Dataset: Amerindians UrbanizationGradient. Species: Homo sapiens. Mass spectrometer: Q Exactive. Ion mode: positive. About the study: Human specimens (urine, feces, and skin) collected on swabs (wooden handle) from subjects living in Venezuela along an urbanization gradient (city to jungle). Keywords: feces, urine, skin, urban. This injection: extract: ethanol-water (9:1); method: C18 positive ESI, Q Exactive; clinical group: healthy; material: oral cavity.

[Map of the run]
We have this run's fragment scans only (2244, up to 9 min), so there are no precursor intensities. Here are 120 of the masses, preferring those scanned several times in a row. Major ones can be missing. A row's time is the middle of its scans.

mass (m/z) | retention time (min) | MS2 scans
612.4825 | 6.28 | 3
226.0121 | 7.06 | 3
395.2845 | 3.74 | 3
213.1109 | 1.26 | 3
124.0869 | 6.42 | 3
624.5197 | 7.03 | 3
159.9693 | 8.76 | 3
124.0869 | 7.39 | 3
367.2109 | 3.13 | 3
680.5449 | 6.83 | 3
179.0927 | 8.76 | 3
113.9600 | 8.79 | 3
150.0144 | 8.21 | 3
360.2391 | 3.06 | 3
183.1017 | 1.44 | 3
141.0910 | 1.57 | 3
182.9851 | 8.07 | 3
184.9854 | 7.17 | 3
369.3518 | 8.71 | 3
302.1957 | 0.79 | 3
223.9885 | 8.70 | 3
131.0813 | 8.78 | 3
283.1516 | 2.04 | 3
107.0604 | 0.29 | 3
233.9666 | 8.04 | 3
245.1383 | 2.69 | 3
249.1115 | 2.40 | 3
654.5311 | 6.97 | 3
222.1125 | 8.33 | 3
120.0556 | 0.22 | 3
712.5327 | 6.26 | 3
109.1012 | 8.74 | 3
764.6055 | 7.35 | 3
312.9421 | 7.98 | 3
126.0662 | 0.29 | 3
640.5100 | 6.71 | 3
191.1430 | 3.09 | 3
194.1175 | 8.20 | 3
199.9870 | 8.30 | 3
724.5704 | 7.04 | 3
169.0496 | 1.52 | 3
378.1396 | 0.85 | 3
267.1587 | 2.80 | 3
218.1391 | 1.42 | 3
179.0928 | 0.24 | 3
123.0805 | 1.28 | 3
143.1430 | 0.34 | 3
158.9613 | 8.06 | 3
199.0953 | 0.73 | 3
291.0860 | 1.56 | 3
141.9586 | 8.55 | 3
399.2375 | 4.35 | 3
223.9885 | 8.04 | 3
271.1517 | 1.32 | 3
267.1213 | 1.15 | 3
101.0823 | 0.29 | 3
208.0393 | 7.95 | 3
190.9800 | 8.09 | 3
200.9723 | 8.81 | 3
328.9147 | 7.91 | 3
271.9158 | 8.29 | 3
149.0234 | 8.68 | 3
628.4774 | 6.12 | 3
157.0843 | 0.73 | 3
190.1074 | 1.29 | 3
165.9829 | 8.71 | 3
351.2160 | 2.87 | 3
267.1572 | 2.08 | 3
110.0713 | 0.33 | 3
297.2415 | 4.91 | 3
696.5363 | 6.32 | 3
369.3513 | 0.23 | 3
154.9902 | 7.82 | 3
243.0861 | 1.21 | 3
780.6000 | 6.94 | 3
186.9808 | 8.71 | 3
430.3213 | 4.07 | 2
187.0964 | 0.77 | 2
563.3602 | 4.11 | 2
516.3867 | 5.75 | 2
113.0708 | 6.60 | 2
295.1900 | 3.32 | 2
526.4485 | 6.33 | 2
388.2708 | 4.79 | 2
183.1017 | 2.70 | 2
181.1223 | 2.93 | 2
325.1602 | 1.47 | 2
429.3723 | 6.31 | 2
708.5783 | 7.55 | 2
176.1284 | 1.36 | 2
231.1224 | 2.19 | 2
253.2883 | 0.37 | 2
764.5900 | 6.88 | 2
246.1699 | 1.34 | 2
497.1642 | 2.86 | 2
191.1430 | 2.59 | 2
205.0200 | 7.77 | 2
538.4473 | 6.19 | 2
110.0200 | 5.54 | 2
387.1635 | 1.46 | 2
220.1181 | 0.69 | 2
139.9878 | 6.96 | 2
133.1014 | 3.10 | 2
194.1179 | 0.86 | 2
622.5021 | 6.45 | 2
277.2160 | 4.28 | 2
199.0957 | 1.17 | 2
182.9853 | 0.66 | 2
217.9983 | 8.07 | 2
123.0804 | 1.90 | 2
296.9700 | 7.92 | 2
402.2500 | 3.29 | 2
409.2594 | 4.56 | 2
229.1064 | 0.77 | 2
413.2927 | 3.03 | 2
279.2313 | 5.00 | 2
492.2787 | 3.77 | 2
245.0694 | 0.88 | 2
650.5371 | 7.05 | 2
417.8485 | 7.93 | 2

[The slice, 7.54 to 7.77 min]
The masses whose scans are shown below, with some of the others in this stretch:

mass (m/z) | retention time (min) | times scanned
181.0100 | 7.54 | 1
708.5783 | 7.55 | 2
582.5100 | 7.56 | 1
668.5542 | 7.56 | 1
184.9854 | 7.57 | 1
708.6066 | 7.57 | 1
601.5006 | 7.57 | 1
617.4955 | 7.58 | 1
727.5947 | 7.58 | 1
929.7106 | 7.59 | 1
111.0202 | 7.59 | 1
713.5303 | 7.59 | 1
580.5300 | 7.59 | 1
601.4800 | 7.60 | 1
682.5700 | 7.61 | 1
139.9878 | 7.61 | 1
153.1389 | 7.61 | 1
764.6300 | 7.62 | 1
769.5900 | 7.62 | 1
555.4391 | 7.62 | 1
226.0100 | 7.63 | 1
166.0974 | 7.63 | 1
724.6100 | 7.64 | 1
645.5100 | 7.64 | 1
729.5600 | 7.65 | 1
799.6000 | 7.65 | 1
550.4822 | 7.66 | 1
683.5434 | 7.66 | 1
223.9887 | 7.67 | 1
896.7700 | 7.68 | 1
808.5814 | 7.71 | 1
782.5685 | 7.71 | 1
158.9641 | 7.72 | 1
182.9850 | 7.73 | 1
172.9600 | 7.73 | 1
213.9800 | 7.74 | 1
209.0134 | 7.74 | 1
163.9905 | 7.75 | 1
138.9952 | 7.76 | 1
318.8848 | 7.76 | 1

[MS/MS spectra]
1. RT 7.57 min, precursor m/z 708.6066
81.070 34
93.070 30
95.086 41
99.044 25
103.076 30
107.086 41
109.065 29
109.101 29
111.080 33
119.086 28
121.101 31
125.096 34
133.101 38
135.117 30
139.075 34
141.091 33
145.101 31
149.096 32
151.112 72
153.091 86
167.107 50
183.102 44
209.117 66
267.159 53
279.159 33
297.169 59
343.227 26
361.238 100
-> Small ions: 151.112 C10H15O+, 145.101 C11H13+, 141.091 C8H13O2+, 135.117 C10H15+, 119.086 C9H11+, 109.101 C8H13+, 107.086 C8H11+, 103.076 C5H11O2+, 99.044 C5H7O2+, 95.086 C7H11+, 93.070 C7H9+, 81.070 C6H9+.

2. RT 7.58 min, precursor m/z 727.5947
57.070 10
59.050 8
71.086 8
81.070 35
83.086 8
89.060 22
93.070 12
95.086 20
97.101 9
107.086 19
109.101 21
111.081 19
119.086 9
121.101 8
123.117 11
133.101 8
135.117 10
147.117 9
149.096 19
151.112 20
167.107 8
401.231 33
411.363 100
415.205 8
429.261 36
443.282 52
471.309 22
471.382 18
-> Small ions: 167.107 C10H15O2+, 147.117 C11H15+, 135.117 C10H15+, 123.117 C9H15+, 119.086 C9H11+, 109.101 C8H13+, 107.086 C8H11+, 97.101 C7H13+, 95.086 C7H11+, 93.070 C7H9+, 89.060 C4H9O2+, 83.086 C6H11+, 81.070 C6H9+, 71.086 C5H11+, 59.050 C3H7O+, 57.070 C4H9+. Commonly read as 89.060 (polyethylene glycol unit), though other structures fit.

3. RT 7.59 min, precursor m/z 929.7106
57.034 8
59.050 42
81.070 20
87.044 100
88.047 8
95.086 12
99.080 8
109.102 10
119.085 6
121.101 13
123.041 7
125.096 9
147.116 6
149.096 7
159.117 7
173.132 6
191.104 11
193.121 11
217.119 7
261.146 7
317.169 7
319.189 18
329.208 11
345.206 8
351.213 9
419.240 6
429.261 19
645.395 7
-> Small ions: 173.132 C13H17+, 159.117 C12H15+, 147.116 C11H15+, 119.085 C9H11+, 109.102 C8H13+, 95.086 C7H11+, 87.044 C4H7O2+, 81.070 C6H9+, 59.050 C3H7O+, 57.034 C3H5O+.

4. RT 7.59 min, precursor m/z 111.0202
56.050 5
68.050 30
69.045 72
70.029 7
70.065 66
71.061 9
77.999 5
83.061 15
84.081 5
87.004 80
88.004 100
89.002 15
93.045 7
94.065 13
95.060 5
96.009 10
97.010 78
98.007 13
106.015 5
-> Not annotated.

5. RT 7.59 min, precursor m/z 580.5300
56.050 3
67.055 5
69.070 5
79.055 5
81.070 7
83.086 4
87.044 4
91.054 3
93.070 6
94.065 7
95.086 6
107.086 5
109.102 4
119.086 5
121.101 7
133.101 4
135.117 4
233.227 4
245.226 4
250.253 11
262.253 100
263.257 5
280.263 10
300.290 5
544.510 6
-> Likely formula C36H69NO4 ([M+H]+, ion C36H70NO4+). Class: Fatty Acyls.
Annotated peaks:
  67.055 = C5H7+
  69.070 = C5H9+
  79.055 = C6H7+
  81.070 = C6H9+
  93.070 = C7H9+
  94.065 = C6H8N+
  95.086 = C7H11+
  107.086 = C8H11+
  119.086 = C9H11+
  250.253 = C17H32N+
  262.253 = C18H32N+
  280.263 = C18H34NO+
  300.290 = C18H38NO2+
  544.510 = C36H66NO2+ (loss of 2 H2O)

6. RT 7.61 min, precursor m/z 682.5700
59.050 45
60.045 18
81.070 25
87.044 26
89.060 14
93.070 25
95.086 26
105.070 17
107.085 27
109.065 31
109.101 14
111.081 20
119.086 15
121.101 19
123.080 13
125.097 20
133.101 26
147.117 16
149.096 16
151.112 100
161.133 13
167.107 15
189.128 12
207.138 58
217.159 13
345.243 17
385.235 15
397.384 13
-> Small ions: 161.133 C12H17+, 151.112 C10H15O+, 147.117 C11H15+, 119.086 C9H11+, 111.081 C7H11O+, 109.101 C8H13+, 107.085 C8H11+, 105.070 C8H9+, 95.086 C7H11+, 93.070 C7H9+, 89.060 C4H9O2+, 87.044 C4H7O2+, 81.070 C6H9+, 60.045 C2H6NO+, 59.050 C3H7O+.

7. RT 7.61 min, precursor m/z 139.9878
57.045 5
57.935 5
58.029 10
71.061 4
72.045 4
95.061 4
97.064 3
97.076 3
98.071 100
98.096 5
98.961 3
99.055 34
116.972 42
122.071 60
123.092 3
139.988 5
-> Reads as inorganic or metal-containing ion. A better scan would help confirm this.

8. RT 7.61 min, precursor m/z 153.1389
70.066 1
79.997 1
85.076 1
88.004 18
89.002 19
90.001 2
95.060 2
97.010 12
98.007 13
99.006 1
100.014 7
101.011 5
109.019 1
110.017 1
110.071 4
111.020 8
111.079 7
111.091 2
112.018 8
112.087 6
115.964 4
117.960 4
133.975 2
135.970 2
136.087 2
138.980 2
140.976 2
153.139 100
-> Ion formula C9H17N2+; adduct and structure open. A better scan would help confirm this.

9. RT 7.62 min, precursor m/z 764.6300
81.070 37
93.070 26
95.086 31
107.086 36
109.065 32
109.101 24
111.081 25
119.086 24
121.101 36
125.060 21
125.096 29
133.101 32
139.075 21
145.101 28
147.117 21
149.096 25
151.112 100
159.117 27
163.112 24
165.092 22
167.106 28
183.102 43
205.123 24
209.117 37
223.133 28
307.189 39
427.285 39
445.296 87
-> Small ions: 163.112 C11H15O+, 159.117 C12H15+, 147.117 C11H15+, 145.101 C11H13+, 119.086 C9H11+, 111.081 C7H11O+, 109.101 C8H13+, 107.086 C8H11+, 95.086 C7H11+, 93.070 C7H9+, 81.070 C6H9+.

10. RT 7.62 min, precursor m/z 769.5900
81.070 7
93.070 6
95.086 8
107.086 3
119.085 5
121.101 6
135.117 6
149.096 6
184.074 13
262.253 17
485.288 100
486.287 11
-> Small ions: 135.117 C10H15+, 119.085 C9H11+, 95.086 C7H11+, 93.070 C7H9+, 81.070 C6H9+.

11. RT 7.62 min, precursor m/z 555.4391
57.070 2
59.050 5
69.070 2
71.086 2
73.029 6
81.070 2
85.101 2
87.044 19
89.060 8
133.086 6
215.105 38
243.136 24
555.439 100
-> Small ions: 89.060 C4H9O2+, 87.044 C4H7O2+, 73.029 C3H5O2+, 59.050 C3H7O+, 57.070 C4H9+. Commonly read as 89.060 (polyethylene glycol unit), though other structures fit.

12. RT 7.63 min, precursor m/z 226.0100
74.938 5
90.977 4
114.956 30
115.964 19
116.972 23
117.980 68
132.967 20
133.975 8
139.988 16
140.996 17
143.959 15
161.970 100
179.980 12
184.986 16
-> Reads as inorganic or metal-containing ion.

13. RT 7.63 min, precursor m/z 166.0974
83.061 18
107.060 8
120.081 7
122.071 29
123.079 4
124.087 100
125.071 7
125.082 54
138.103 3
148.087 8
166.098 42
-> Likely formula C8H11N3O ([M+H]+, ion C8H12N3O+).
Annotated peaks:
  83.061 = C4H7N2+ (loss of C4H5NO)
  107.060 = C6H7N2+ (loss of C2H5NO)
  122.071 = C6H8N3+ (loss of C2H4O)
  124.087 = C6H10N3+ (loss of C2H2O)
  125.071 = C6H9N2O+ (loss of C2H3N)
  148.087 = C8H10N3+ (loss of H2O)
  166.098 = precursor
Ranked candidates for C8H11N3O [M+H]+:
  5% N-[(2-methylpyrimidin-4-yl)methyl]acetamide, CC(=O)NCc1ccnc(C)n1
  5% CC(=O)Cc1cnc(C)nc1N (in silico)
  3% Cc1ncc(CCC=O)c(N)n1 (in silico)
  87% something else

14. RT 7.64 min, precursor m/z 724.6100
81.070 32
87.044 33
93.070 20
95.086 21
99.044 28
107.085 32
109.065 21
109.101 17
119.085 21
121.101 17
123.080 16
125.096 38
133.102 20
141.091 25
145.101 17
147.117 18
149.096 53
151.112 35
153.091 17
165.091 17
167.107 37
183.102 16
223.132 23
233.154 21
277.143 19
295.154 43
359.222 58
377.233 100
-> Ranked ion formulas (unconfirmed): C43H82NO7+ 0.66. The first would be C43H81NO7 as [M+H]+. Under C43H82NO7+: assigned product ions: 377.233 C22H33O5+, 359.222 C22H31O4+, 295.154 C16H23O5+, 277.143 C16H21O4+, 233.154 C15H21O2+, 223.132 C13H19O3+, 183.102 C10H15O3+, 167.107 C10H15O2+, 165.091 C10H13O2+, 153.091 C9H13O2+, 151.112 C10H15O+, 147.117 C11H15+, 145.101 C11H13+, 141.091 C8H13O2+, 119.085 C9H11+, 109.101 C8H13+, 109.065 C7H9O+, 107.085 C8H11+, 99.044 C5H7O2+, 95.086 C7H11+, 93.070 C7H9+, 87.044 C4H7O2+, 81.070 C6H9+.

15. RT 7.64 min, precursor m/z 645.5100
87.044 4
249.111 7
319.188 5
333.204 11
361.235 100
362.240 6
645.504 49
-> Ion formula probably C40H69O6+. A better scan would help confirm this.

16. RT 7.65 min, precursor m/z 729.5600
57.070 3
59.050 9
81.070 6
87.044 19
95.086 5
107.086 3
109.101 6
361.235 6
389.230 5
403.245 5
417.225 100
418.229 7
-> Small ions: 109.101 C8H13+, 95.086 C7H11+, 87.044 C4H7O2+, 81.070 C6H9+, 59.050 C3H7O+. Ranked ion formulas (unconfirmed): C40H77N2O9+ 0.11.

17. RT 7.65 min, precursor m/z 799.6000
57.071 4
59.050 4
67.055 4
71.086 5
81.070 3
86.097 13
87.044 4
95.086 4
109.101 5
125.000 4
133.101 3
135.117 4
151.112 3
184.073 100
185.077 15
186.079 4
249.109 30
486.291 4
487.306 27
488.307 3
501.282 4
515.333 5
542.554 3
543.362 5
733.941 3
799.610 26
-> Ion formula probably C44H84N2O8P+. Another ion of the same compound would help confirm this.
Annotated peaks:
  71.086 = C5H11+
  86.097 = C5H12N+
  87.044 = C4H7O2+
  95.086 = C7H11+
  109.101 = C8H13+
  125.000 = C2H6O4P+
  135.117 = C10H15+
  184.073 = C5H15NO4P+
  487.306 = C25H46NO6P+•

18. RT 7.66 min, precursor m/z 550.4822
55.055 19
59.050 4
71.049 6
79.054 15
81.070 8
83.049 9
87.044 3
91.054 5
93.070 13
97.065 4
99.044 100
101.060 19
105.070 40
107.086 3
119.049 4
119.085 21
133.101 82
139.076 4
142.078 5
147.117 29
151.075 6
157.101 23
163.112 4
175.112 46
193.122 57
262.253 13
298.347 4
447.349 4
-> Ranked ion formulas (unconfirmed): C34H64NO4+ 0.89. Under C34H64NO4+: peaks explained: 298.347 C20H44N+, 262.253 C18H32N+, 193.122 C12H17O2+, 175.112 C12H15O+, 157.101 C12H13+, 151.075 C9H11O2+, 147.117 C11H15+, 139.076 C8H11O2+, 119.085 C9H11+, 105.070 C8H9+, 101.060 C5H9O2+, 99.044 C5H7O2+, 97.065 C6H9O+, 93.070 C7H9+, 91.054 C7H7+, 83.049 C5H7O+, 81.070 C6H9+, 79.054 C6H7+, 71.049 C4H7O+, 55.055 C4H7+.

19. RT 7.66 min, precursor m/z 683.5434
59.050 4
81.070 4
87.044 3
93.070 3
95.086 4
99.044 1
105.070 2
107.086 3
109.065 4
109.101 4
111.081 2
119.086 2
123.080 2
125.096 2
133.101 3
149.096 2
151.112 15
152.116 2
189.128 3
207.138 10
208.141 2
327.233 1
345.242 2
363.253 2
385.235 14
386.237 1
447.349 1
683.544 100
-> Small ions: 151.112 C10H15O+, 119.086 C9H11+, 109.101 C8H13+, 109.065 C7H9O+, 107.086 C8H11+, 105.070 C8H9+, 95.086 C7H11+, 93.070 C7H9+, 87.044 C4H7O2+, 81.070 C6H9+, 59.050 C3H7O+.

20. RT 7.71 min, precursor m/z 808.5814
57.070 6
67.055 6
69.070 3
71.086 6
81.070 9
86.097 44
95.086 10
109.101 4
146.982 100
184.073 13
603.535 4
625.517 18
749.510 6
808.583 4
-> Likely formula C44H84NO8P ([M+Na]+, ion C44H84NNaO8P+). Class: Glycerophospholipids.
Annotated peaks:
  57.070 = C4H9+
  67.055 = C5H7+
  71.086 = C5H11+
  81.070 = C6H9+
  86.097 = C5H12N+
  95.086 = C7H11+
  109.101 = C8H13+
  146.982 = C2H5NaO4P+
  749.510 = C41H75NaO8P+ (loss of C3H9N)
  808.583 = precursor

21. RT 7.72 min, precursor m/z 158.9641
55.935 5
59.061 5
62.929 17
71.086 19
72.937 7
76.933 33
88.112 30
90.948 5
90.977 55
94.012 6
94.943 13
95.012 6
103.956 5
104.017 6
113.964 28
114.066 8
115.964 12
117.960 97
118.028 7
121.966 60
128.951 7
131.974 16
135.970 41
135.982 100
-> Reads as salt cluster ion.

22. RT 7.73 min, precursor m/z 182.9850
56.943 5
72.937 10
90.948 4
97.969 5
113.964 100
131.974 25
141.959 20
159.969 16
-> Reads as inorganic or metal-containing ion.

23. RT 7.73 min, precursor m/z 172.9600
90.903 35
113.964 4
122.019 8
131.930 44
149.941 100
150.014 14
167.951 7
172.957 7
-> Reads as inorganic or metal-containing ion.

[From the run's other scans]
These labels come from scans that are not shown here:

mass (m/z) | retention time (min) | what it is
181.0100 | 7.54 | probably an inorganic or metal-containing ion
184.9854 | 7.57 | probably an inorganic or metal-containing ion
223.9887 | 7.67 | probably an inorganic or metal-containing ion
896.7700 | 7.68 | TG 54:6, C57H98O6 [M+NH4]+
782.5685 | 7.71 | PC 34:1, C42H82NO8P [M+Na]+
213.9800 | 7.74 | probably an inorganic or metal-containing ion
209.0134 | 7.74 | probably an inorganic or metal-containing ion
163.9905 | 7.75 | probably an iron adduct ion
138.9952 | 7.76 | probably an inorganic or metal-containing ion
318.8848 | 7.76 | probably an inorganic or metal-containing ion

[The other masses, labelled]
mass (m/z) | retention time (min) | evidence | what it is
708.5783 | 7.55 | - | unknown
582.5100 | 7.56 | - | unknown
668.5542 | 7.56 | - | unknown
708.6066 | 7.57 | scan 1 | unknown
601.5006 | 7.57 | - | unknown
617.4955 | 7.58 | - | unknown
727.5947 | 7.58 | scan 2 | unknown
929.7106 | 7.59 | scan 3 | unknown
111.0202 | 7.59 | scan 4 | unknown
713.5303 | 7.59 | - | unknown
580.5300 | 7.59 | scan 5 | probably C36H69NO4 [M+H]+
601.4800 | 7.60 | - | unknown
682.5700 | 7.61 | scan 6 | unknown
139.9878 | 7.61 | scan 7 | probably an inorganic or metal-containing ion
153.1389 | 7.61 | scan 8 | probably C9H17N2+
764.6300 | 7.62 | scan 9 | unknown
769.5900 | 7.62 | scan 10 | unknown
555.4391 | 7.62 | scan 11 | unknown
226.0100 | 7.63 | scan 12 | probably an inorganic or metal-containing ion
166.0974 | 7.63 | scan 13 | probably C8H11N3O [M+H]+
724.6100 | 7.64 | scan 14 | unknown
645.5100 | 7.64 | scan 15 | tentatively C40H69O6+
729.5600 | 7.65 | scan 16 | unknown
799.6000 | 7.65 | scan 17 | tentatively C44H84N2O8P+
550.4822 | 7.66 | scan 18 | unknown
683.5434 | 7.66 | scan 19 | unknown
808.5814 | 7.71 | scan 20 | probably C44H84NO8P [M+Na]+
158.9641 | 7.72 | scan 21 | probably a salt cluster ion
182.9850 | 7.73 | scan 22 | probably an inorganic or metal-containing ion
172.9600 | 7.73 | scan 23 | probably an inorganic or metal-containing ion